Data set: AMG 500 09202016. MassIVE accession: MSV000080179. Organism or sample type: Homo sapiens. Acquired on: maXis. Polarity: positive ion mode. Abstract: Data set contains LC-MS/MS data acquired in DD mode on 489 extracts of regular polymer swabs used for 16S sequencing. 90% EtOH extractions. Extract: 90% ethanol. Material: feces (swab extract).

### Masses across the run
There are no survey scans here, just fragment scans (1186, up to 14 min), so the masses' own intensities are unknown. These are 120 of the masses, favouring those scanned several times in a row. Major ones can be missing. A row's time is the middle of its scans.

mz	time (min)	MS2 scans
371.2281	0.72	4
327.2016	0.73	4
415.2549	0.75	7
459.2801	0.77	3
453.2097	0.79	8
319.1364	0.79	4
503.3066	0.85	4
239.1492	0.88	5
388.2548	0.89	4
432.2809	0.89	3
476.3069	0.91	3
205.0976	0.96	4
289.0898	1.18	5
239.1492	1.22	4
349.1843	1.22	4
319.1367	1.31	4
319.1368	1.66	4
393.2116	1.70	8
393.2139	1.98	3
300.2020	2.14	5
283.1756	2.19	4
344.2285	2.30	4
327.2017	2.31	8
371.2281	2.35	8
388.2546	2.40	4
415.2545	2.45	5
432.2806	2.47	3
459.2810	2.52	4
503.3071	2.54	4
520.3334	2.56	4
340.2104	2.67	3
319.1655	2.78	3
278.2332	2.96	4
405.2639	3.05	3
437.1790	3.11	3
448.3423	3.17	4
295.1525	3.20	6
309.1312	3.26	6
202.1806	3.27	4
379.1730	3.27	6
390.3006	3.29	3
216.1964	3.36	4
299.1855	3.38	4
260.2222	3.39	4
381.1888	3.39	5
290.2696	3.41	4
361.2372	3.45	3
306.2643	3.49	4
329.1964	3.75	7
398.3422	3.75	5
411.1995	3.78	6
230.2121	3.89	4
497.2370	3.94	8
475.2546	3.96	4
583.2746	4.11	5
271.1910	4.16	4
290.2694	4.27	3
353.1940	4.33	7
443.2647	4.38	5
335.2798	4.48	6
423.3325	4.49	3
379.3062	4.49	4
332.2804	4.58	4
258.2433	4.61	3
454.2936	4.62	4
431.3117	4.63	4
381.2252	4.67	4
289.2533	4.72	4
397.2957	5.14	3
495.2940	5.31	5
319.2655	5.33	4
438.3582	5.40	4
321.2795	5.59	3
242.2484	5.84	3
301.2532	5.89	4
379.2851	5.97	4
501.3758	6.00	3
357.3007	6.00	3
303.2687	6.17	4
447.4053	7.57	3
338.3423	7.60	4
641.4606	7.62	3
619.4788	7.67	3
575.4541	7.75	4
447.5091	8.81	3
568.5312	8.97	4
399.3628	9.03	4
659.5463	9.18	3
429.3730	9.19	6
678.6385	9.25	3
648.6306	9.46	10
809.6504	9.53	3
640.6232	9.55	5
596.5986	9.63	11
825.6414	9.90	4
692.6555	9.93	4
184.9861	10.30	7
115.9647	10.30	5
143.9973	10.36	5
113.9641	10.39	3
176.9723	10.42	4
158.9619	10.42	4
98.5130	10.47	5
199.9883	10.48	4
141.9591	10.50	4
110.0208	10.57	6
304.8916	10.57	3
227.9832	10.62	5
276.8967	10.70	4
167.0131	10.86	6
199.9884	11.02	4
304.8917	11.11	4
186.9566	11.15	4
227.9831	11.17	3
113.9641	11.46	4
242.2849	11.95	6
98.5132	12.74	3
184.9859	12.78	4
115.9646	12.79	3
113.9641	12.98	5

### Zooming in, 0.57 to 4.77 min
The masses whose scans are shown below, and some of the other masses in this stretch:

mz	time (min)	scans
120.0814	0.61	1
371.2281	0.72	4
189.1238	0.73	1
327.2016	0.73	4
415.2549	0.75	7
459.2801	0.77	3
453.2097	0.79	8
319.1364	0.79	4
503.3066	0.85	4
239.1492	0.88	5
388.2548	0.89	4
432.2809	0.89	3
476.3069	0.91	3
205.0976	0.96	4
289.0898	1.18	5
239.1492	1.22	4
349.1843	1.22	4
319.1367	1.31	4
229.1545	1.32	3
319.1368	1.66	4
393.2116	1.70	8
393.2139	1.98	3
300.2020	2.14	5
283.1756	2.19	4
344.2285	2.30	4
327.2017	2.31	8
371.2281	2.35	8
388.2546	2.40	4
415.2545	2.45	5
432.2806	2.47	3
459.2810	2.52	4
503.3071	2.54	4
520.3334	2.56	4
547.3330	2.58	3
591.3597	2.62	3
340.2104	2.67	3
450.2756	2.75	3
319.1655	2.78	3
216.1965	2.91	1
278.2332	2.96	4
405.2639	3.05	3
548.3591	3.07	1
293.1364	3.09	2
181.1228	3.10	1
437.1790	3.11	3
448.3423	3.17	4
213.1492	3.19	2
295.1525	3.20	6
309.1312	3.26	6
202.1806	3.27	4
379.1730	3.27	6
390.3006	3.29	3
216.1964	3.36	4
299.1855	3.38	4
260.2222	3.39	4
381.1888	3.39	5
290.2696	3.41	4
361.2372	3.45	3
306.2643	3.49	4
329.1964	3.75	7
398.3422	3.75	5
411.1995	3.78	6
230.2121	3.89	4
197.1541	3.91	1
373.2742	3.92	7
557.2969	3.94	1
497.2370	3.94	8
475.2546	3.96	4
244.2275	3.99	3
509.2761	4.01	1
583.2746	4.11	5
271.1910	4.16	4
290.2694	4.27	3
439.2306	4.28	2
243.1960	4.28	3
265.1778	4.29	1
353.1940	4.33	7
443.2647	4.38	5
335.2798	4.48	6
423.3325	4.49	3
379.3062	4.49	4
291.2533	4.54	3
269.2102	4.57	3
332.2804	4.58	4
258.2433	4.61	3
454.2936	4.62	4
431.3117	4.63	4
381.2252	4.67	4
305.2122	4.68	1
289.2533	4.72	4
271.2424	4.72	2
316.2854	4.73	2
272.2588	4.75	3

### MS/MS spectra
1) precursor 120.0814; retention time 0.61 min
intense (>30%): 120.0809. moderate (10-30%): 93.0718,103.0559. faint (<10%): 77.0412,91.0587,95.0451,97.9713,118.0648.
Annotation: Composition C8H10N+; not identified further. A better scan would help confirm this.

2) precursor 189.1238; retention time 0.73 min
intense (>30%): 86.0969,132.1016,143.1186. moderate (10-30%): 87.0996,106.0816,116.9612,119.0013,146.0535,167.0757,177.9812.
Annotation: [M+H]+ of C8H16N2O3; probably Gly-Leu, CC(C)CC(NC(=O)CN)C(=O)O or a near isomer. Confidence 0.76. Class: Carboxylic acids and derivatives. A better scan would help confirm this.
Peaks: m/z 143.1186 C7H15N2O+ (loss of CH2O2); m/z 132.1016 C6H14NO2+ (loss of C2H3NO); m/z 86.0969 C5H12N+

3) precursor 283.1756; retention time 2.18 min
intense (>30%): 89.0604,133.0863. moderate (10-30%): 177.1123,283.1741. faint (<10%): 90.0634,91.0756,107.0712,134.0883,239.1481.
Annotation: Putatively Hexaethylene glycol (C12H26O7, [M+H]+): OCCOCCOCCOCCOCCOCCO. (Organic oxygen compounds > Organooxygen compounds).
Peaks: m/z 283.1741 C12H27O7+ (precursor); m/z 177.1123 C8H17O4+ (piece *CCOCCOCCOCCO); m/z 133.0863 C6H13O3+ (piece *CCOCCOCCO); m/z 89.0604 C4H9O2+ (piece *CCOCCO)

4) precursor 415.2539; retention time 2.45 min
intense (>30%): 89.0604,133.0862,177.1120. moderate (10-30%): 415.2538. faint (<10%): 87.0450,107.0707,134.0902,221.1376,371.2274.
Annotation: Putatively Nonaethylene glycol (C18H38O10, [M+H]+): OCCOCCOCCOCCOCCOCCOCCOCCOCCO. (Organooxygen compounds).
Peaks: m/z 415.2538 C18H39O10+ (precursor); m/z 371.2274 C16H35O9+ (loss of C2H4O); m/z 177.1120 C8H17O4+ (piece *CCOCCOCCOCCO); m/z 133.0862 C6H13O3+ (piece *CCOCCOCCO); m/z 107.0707 C4H11O3+ (piece *OCCOCCO); m/z 89.0604 C4H9O2+ (piece *CCOCCO); m/z 87.0450 C4H7O2+

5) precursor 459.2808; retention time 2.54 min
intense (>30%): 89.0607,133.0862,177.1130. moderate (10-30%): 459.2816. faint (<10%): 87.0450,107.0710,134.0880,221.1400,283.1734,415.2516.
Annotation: [M+H]+ of decaethylene glycol (C20H42O11); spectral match. OCCOCCOCCOCCOCCOCCOCCOCCOCCOCCO. Class: Organic oxygen compounds / Organooxygen compounds.
Peaks: m/z 459.2816 C20H43O11+ (precursor); m/z 221.1400 C10H21O5+ (piece *CCOCCOCCOCCOCCO); m/z 177.1130 C8H17O4+ (piece *CCOCCOCCOCCO); m/z 133.0862 C6H13O3+ (piece *CCOCCOCCO); m/z 107.0710 C4H11O3+ (piece *OCCOCCO); m/z 89.0607 C4H9O2+ (piece *CCOCCO); m/z 87.0450 C4H7O2+

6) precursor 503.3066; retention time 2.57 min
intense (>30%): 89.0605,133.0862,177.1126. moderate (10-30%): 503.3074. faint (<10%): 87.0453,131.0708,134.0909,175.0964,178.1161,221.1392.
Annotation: Neutral formula C22H46O12 ([M+H]+); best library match undecaethylene glycol, SMILES O(CCOCCOCCOCCOCCO)CCOCCOCCOCCOCCOCCO. (Organic oxygen compounds > Organooxygen compounds).
Peaks: m/z 503.3074 C22H47O12+ (precursor); m/z 221.1392 C10H21O5+ (piece *CCOCCOCCOCCOCCO); m/z 177.1126 C8H17O4+ (piece *CCOCCOCCOCCO); m/z 175.0964 C8H15O4+; m/z 133.0862 C6H13O3+ (piece *CCOCCOCCO); m/z 131.0708 C6H11O3+; m/z 89.0605 C4H9O2+ (piece *CCOCCO); m/z 87.0453 C4H7O2+

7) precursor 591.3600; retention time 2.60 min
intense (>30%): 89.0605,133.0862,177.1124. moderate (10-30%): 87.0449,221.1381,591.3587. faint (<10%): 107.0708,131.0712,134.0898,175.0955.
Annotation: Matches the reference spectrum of HO-PEG13-OH. Formula C26H54O14, ion [M+H]+, structure C(CO)OCCOCCOCCOCCOCCOCCOCCOCCOCCOCCOCCOCCO.
Peaks: m/z 591.3587 C26H55O14+ (precursor); m/z 221.1381 C10H21O5+ (piece *CCOCCOCCOCCOCCO); m/z 177.1124 C8H17O4+ (piece *CCOCCOCCOCCO); m/z 133.0862 C6H13O3+ (piece *CCOCCOCCO); m/z 131.0712 C6H11O3+; m/z 89.0605 C4H9O2+ (piece *CCOCCO); m/z 87.0449 C4H7O2+

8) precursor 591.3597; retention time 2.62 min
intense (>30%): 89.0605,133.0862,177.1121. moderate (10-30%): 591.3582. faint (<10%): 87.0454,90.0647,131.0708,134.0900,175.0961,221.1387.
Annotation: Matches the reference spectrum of HO-PEG13-OH. Formula C26H54O14, ion [M+H]+, structure OCCOCCOCCOCCOCCOCCOCCOCCOCCOCCOCCOCCOCCO.
Peaks: m/z 591.3582 C26H55O14+ (precursor); m/z 221.1387 C10H21O5+ (piece *CCOCCOCCOCCOCCO); m/z 177.1121 C8H17O4+ (piece *CCOCCOCCOCCO); m/z 133.0862 C6H13O3+ (piece *CCOCCOCCO); m/z 131.0708 C6H11O3+; m/z 89.0605 C4H9O2+ (piece *CCOCCO); m/z 87.0454 C4H7O2+

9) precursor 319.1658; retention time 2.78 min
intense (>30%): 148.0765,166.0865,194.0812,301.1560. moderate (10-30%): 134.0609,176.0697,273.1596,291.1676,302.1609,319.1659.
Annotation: C17H23N2O4+; most likely C17H22N2O4 as [M+H]+. No structure assigned. Confidence 0.95.
Peaks: m/z 319.1659 C17H23N2O4+ (precursor); m/z 301.1560 C17H21N2O3+ (loss of H2O); m/z 273.1596 C16H21N2O2+ (loss of CH2O2); m/z 194.0812 C10H12NO3+; m/z 166.0865 C9H12NO2+; m/z 148.0765 C9H10NO+; m/z 134.0609 C8H8NO+

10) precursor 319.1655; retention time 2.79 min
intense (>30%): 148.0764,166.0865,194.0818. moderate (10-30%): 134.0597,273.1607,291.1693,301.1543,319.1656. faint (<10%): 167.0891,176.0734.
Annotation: C17H23N2O4+; most likely C17H22N2O4 as [M+H]+. No structure assigned. Confidence 0.95.
Peaks: m/z 319.1656 C17H23N2O4+ (precursor); m/z 273.1607 C16H21N2O2+ (loss of CH2O2); m/z 194.0818 C10H12NO3+; m/z 166.0865 C9H12NO2+; m/z 148.0764 C9H10NO+; m/z 134.0597 C8H8NO+

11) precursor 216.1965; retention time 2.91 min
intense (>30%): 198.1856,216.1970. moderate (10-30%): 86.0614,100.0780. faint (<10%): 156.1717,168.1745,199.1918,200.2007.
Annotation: Composition C12H26NO2+; not identified further. A better scan would help confirm this. Confidence 0.97.
Peaks: m/z 216.1970 C12H26NO2+ (precursor); m/z 198.1856 C12H24NO+ (loss of H2O); m/z 168.1745 C11H22N+ (loss of CH4O2)
Possible structures for C12H25NO2 [M+H]+ (probability): butoctamide, CCCCC(CC)CNC(=O)CC(C)O, p=6%; 5-hydroxy-N-methylundecanamide, CCCCCCC(O)CCCC(=O)NC, p=4%; other, p=90%

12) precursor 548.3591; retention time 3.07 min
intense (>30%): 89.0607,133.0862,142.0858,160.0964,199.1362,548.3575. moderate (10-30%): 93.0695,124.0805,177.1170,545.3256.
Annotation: Tentative composition C31H50NO7+. Confidence 0.59.
Peaks: m/z 548.3575 C31H50NO7+ (precursor); m/z 199.1362 C14H17N+•; m/z 160.0964 C7H14NO3+; m/z 142.0858 C7H12NO2+; m/z 93.0695 C7H9+

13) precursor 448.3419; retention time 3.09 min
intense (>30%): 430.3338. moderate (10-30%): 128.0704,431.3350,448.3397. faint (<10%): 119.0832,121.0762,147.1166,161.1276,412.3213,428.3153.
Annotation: Composition C27H46NO4+; not identified further. Confidence 0.96.
Peaks: m/z 448.3397 C27H46NO4+ (precursor); m/z 430.3338 C27H44NO3+ (loss of H2O); m/z 412.3213 C27H42NO2+ (loss of 2 H2O); m/z 147.1166 C11H15+; m/z 128.0704 C6H10NO2+

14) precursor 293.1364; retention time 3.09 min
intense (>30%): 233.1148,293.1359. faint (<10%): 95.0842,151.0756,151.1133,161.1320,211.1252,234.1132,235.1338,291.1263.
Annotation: Composition C14H22NaO5+; not identified further. Confidence 0.92.
Peaks: m/z 293.1359 C14H22NaO5+ (precursor); m/z 235.1338 C14H19O3+; m/z 233.1148 C12H18NaO3+ (loss of C2H4O2); m/z 151.1133 C10H15O+; m/z 151.0756 C9H11O2+

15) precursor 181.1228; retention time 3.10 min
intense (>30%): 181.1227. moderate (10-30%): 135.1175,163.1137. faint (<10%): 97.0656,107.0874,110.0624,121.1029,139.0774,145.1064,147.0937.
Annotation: Composition C11H17O2+; not identified further. A better scan would help confirm this.

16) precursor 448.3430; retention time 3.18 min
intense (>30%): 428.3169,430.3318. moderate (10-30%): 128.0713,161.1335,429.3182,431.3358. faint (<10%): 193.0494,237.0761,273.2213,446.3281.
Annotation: Composition C27H46NO4+; not identified further. Confidence 1.00. Class: Steroids and steroid derivatives.
Peaks: m/z 430.3318 C27H44NO3+ (loss of H2O); m/z 273.2213 C19H29O+; m/z 193.0494 C10H9O4+; m/z 161.1335 C12H17+; m/z 128.0713 C6H10NO2+

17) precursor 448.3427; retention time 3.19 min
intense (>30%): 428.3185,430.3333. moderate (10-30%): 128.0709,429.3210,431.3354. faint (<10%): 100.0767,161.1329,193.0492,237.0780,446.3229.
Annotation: Composition C27H46NO4+; not identified further. Confidence 1.00. Class: Steroids and steroid derivatives.
Peaks: m/z 430.3333 C27H44NO3+ (loss of H2O); m/z 193.0492 C10H9O4+; m/z 161.1329 C12H17+; m/z 128.0709 C6H10NO2+; m/z 100.0767 C5H10NO+

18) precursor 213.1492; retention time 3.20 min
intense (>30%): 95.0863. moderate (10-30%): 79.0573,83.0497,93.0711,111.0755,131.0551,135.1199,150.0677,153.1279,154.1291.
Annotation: Composition C12H21O3+; not identified further. Confidence 0.96.
Peaks: m/z 153.1279 C10H17O+ (loss of C2H4O2); m/z 95.0863 C7H11+; m/z 93.0711 C7H9+; m/z 83.0497 C5H7O+
Possible structures for C12H20O3 [M+H]+ (probability): CC(=O)OC1CC2(C)CCC1C(C)(C)O2, p=10%; 2-Acetoxy-1,8-cineole, (+)-endo-, CC(=O)OC1CC2CCC1(C)OC2(C)C, p=6%; Vulgarole, CC(=O)OC1C(O)C2CCC1(C)C2(C)C, p=5%; other, p=79%

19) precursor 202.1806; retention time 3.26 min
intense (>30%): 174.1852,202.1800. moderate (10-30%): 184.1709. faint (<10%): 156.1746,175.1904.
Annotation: C11H24NO2+; most likely C11H23NO2 as [M+H]+. No structure assigned. Confidence 0.97.
Peaks: m/z 202.1800 C11H24NO2+ (precursor); m/z 184.1709 C11H22NO+ (loss of H2O); m/z 174.1852 C10H24NO+ (loss of CO); m/z 156.1746 C10H22N+ (loss of CH2O2)
Possible structures for C11H23NO2 [M+H]+ (probability): CCCCCCCCN(C=O)CCO (in silico), p=18%; other, p=82%

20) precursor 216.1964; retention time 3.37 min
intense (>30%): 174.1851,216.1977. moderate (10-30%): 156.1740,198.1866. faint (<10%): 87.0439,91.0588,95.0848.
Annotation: C12H26NO2+; most likely C12H25NO2 as [M+H]+. No structure assigned. Confidence 0.99. Class: Carboxylic acids and derivatives.
Peaks: m/z 216.1977 C12H26NO2+ (precursor); m/z 198.1866 C12H24NO+ (loss of H2O); m/z 174.1851 C10H24NO+ (loss of C2H2O); m/z 87.0439 C4H7O2+
Possible structures for C12H25NO2 [M+H]+ (probability): CCCCCCCCN(CCO)C(C)=O (in silico), p=20%; other, p=80%

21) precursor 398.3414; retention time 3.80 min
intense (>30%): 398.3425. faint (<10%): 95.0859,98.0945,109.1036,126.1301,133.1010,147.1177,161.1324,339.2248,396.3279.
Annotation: Tentative composition C27H44NO+.

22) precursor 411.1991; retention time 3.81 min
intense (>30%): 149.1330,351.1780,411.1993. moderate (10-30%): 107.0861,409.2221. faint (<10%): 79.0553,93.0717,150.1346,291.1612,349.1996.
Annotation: C19H32NaO8+; most likely C19H32O8 as [M+Na]+. No structure assigned. Confidence 0.96. Class: Carboxylic acids and derivatives.
Peaks: m/z 411.1993 C19H32NaO8+ (precursor); m/z 351.1780 C17H28NaO6+ (loss of C2H4O2); m/z 349.1996 C18H30NaO5+ (loss of CH2O3); m/z 291.1612 C17H23O4+; m/z 149.1330 C11H17+; m/z 107.0861 C8H11+; m/z 79.0553 C6H7+

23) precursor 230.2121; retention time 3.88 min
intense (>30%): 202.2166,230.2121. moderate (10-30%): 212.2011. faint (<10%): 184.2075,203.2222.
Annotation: C13H28NO2+; most likely C13H27NO2 as [M+H]+. No structure assigned. Confidence 0.98.
Peaks: m/z 230.2121 C13H28NO2+ (precursor); m/z 212.2011 C13H26NO+ (loss of H2O); m/z 202.2166 C12H28NO+ (loss of CO); m/z 184.2075 C12H26N+ (loss of CH2O2)

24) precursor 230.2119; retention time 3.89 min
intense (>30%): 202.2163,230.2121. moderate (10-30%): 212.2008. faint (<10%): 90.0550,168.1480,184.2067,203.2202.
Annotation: C13H28NO2+; most likely C13H27NO2 as [M+H]+. No structure assigned. Confidence 0.97.
Peaks: m/z 230.2121 C13H28NO2+ (precursor); m/z 212.2008 C13H26NO+ (loss of H2O); m/z 202.2163 C12H28NO+ (loss of CO); m/z 184.2067 C12H26N+ (loss of CH2O2)

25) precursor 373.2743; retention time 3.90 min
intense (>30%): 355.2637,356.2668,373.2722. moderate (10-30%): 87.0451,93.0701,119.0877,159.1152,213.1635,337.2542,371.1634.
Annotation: Composition C24H37O3+; not identified further. Confidence 1.00. Class: Steroids and steroid derivatives.
Peaks: m/z 373.2722 C24H37O3+ (precursor); m/z 355.2637 C24H35O2+ (loss of H2O); m/z 337.2542 C24H33O+ (loss of 2 H2O); m/z 93.0701 C7H9+; m/z 87.0451 C4H7O2+

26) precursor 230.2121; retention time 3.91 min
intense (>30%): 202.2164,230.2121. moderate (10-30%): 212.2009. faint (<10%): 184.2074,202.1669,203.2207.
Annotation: C13H28NO2+; most likely C13H27NO2 as [M+H]+. No structure assigned. Confidence 0.97.
Peaks: m/z 230.2121 C13H28NO2+ (precursor); m/z 212.2009 C13H26NO+ (loss of H2O); m/z 202.2164 C12H28NO+ (loss of CO); m/z 184.2074 C12H26N+ (loss of CH2O2)

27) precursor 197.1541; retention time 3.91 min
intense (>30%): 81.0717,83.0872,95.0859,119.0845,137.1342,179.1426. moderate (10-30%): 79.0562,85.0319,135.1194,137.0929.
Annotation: Composition C12H21O2+; not identified further. This ion alone may not settle the call. Much of the strong signal is not assigned to this ion.

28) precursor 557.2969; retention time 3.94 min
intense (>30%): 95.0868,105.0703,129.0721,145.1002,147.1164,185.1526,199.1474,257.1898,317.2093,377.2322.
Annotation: Tentative composition C28H45O11+.

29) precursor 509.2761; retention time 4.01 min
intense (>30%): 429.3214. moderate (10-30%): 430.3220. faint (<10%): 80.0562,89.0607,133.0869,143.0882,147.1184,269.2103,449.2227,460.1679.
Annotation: Neutral losses: SO3 to 429.3214. By mass alone: 133.0869 C6H13O3+, 89.0607 C4H9O2+. No confident formula. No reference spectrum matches.

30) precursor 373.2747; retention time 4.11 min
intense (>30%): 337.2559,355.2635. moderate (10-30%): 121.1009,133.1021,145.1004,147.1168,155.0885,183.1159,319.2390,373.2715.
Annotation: Composition C24H37O3+; not identified further. Confidence 1.00. Class: Steroids and steroid derivatives.
Peaks: m/z 373.2715 C24H37O3+ (precursor); m/z 355.2635 C24H35O2+ (loss of H2O); m/z 147.1168 C11H15+; m/z 133.1021 C10H13+; m/z 121.1009 C9H13+

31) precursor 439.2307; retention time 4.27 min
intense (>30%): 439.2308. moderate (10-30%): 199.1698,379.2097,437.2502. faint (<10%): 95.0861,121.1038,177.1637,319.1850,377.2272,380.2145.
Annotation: C21H36NaO8+; most likely C21H36O8 as [M+Na]+. No structure assigned. Confidence 0.97. Class: Carboxylic acids and derivatives.
Peaks: m/z 439.2308 C21H36NaO8+ (precursor); m/z 379.2097 C19H32NaO6+ (loss of C2H4O2); m/z 199.1698 C12H23O2+; m/z 177.1637 C13H21+; m/z 95.0861 C7H11+

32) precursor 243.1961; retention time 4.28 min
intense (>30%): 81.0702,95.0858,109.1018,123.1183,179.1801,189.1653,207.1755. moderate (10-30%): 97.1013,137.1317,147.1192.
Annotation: C14H27O3+; most likely C14H26O3 as [M+H]+. No structure assigned. Confidence 0.96.
Peaks: m/z 207.1755 C14H23O+ (loss of 2 H2O); m/z 189.1653 C14H21+ (loss of 3 H2O); m/z 179.1801 C13H23+ (loss of CH2O2 + H2O); m/z 109.1018 C8H13+; m/z 97.1013 C7H13+; m/z 95.0858 C7H11+; m/z 81.0702 C6H9+

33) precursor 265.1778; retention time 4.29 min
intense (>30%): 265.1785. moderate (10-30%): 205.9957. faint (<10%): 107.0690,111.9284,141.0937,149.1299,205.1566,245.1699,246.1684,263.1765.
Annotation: Elutes with scan 32, and together they fit one molecule, C14H26O3, as [M+H]+ there and [M+Na]+ here. So this ion is probably C14H26NaO3+.

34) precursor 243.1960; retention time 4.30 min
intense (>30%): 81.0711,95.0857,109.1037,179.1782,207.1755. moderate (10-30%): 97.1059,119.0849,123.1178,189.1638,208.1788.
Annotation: Composition C14H27O3+; not identified further. This ion alone may not settle the call. Confidence 0.98.
Peaks: m/z 207.1755 C14H23O+ (loss of 2 H2O); m/z 189.1638 C14H21+ (loss of 3 H2O); m/z 123.1178 C9H15+; m/z 95.0857 C7H11+; m/z 81.0711 C6H9+

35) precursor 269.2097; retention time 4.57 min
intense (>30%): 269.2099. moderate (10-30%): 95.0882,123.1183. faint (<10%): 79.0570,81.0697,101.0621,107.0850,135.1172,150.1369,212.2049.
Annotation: Tentative composition C14H30NaO3+. This ion alone may not settle the call.

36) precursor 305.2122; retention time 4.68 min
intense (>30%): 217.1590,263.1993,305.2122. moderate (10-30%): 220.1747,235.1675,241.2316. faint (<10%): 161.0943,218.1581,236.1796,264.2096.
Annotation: Tentative composition C19H29O3+. A better scan would help confirm this.

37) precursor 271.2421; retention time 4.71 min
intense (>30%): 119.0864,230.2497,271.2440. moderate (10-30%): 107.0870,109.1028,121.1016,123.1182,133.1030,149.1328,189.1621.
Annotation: Tentative composition C20H31+. A better scan would help confirm this.

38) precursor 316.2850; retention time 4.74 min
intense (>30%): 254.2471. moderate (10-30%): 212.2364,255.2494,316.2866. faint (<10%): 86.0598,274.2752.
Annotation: Tentative composition C18H38NO3+. A better scan would help confirm this.

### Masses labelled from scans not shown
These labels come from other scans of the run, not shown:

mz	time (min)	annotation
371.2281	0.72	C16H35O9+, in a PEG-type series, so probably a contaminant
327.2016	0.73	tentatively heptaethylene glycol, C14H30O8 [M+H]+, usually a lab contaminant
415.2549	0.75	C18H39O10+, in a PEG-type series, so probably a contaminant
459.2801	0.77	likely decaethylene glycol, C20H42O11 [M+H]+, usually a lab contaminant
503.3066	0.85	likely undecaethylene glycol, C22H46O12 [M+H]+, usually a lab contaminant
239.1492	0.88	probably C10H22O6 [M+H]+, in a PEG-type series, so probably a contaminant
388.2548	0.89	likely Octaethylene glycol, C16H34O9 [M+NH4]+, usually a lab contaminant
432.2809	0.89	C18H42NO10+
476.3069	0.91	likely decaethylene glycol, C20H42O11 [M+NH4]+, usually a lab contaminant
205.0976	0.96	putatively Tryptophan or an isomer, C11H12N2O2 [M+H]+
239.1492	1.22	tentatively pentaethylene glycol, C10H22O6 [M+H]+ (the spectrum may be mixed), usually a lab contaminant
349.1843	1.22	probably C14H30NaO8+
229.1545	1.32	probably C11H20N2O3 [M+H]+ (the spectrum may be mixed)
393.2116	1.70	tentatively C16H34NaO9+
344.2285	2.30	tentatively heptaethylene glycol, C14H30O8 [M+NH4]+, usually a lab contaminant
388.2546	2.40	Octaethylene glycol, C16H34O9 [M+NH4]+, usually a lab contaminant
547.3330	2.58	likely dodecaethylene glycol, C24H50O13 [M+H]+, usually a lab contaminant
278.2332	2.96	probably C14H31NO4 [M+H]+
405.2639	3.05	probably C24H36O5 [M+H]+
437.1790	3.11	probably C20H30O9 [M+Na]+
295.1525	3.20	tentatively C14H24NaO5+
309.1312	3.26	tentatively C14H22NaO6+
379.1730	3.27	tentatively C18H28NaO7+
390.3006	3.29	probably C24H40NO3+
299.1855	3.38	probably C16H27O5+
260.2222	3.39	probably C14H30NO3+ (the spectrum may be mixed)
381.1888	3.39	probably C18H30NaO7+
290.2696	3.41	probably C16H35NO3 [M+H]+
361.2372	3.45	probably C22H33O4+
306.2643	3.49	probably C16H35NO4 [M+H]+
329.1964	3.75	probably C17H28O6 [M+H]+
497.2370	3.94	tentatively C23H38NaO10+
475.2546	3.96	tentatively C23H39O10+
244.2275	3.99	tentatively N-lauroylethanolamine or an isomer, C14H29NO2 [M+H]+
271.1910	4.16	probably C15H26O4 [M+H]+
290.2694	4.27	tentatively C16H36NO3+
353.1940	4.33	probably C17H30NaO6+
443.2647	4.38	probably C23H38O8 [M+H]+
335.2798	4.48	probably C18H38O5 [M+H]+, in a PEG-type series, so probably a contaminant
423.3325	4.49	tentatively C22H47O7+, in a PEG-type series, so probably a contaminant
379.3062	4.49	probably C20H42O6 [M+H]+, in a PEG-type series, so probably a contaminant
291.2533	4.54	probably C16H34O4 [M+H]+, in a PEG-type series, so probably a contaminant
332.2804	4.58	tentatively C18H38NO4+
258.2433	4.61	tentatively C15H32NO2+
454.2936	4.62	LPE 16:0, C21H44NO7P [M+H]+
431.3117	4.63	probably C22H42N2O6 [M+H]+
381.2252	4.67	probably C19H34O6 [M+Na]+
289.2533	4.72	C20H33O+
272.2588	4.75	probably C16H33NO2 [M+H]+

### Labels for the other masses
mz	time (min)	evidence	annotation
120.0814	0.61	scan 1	probably C8H10N+
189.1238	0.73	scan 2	likely Gly-Leu or an isomer, C8H16N2O3 [M+H]+
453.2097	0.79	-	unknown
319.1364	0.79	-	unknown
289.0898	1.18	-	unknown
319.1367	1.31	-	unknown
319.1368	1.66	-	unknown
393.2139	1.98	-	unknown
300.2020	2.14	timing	probably [M+NH4]+ of the molecule that gives 283.1756 (putatively Hexaethylene glycol), usually a lab contaminant
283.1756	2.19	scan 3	putatively Hexaethylene glycol, C12H26O7 [M+H]+, usually a lab contaminant
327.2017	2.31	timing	probably [M+H]+ of the molecule that gives 344.2285 (tentatively heptaethylene glycol), usually a lab contaminant
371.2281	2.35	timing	probably [M+H]+ of the molecule that gives 388.2546 (Octaethylene glycol), usually a lab contaminant
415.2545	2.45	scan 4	putatively Nonaethylene glycol, C18H38O10 [M+H]+, usually a lab contaminant
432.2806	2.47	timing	probably [M+NH4]+ of the molecule that gives 415.2545 (putatively Nonaethylene glycol), usually a lab contaminant
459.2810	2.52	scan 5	putatively decaethylene glycol, C20H42O11 [M+H]+, usually a lab contaminant
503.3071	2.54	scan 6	putatively undecaethylene glycol, C22H46O12 [M+H]+, usually a lab contaminant
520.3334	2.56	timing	probably [M+NH4]+ of the molecule that gives 503.3071 (putatively undecaethylene glycol), usually a lab contaminant
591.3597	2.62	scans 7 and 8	putatively HO-PEG13-OH, C26H54O14 [M+H]+, usually a lab contaminant
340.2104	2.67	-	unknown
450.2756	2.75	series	probably a PEG-type polymer or detergent, one of a series 44.026 Da apart in neutral mass
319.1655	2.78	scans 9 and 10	probably C17H22N2O4 [M+H]+
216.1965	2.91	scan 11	probably C12H26NO2+
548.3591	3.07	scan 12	tentatively C31H50NO7+
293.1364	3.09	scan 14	C14H22NaO5+
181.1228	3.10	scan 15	probably C11H17O2+
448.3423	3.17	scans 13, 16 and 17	C27H46NO4+
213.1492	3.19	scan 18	C12H21O3+
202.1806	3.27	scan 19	probably C11H23NO2 [M+H]+
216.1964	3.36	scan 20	probably C12H25NO2 [M+H]+
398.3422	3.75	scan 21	tentatively C27H44NO+
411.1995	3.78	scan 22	probably C19H32O8 [M+Na]+
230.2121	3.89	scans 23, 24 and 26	probably C13H27NO2 [M+H]+
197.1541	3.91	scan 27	probably C12H21O2+ (the spectrum may be mixed)
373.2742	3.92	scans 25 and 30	C24H37O3+
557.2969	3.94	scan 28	tentatively C28H45O11+
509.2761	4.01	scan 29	unknown
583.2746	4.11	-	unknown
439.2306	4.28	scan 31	probably C21H36O8 [M+Na]+
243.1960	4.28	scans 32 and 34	probably C14H26O3 [M+H]+
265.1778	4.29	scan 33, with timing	probably [M+Na]+ of the molecule that gives 243.1960 (C14H26O3)
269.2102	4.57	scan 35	tentatively C14H30NaO3+
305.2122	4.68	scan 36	tentatively C19H29O3+
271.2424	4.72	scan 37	tentatively C20H31+
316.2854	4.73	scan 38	tentatively C18H38NO3+

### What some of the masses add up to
- At 2.19 min, 2 masses probably come from one molecule, putatively Hexaethylene glycol (C12H26O7), usually a lab contaminant: 283.1756 [M+H]+ and 300.2020 [M+NH4]+.
- At 2.30 min, 2 masses probably come from one molecule, tentatively heptaethylene glycol (C14H30O8), usually a lab contaminant: 344.2285 [M+NH4]+ and 327.2017 [M+H]+.
- At 2.40 min, 2 masses probably come from one molecule, Octaethylene glycol (C16H34O9), usually a lab contaminant: 388.2546 [M+NH4]+ and 371.2281 [M+H]+.
- At 2.45 min, 2 masses probably come from one molecule, putatively Nonaethylene glycol (C18H38O10), usually a lab contaminant: 415.2545 [M+H]+ and 432.2806 [M+NH4]+.
- At 2.54 min, 2 masses probably come from one molecule, putatively undecaethylene glycol (C22H46O12), usually a lab contaminant: 503.3071 [M+H]+ and 520.3334 [M+NH4]+.
- At 4.28 min, 2 masses probably come from one molecule, C14H26O3: 243.1960 [M+H]+ and 265.1778 [M+Na]+.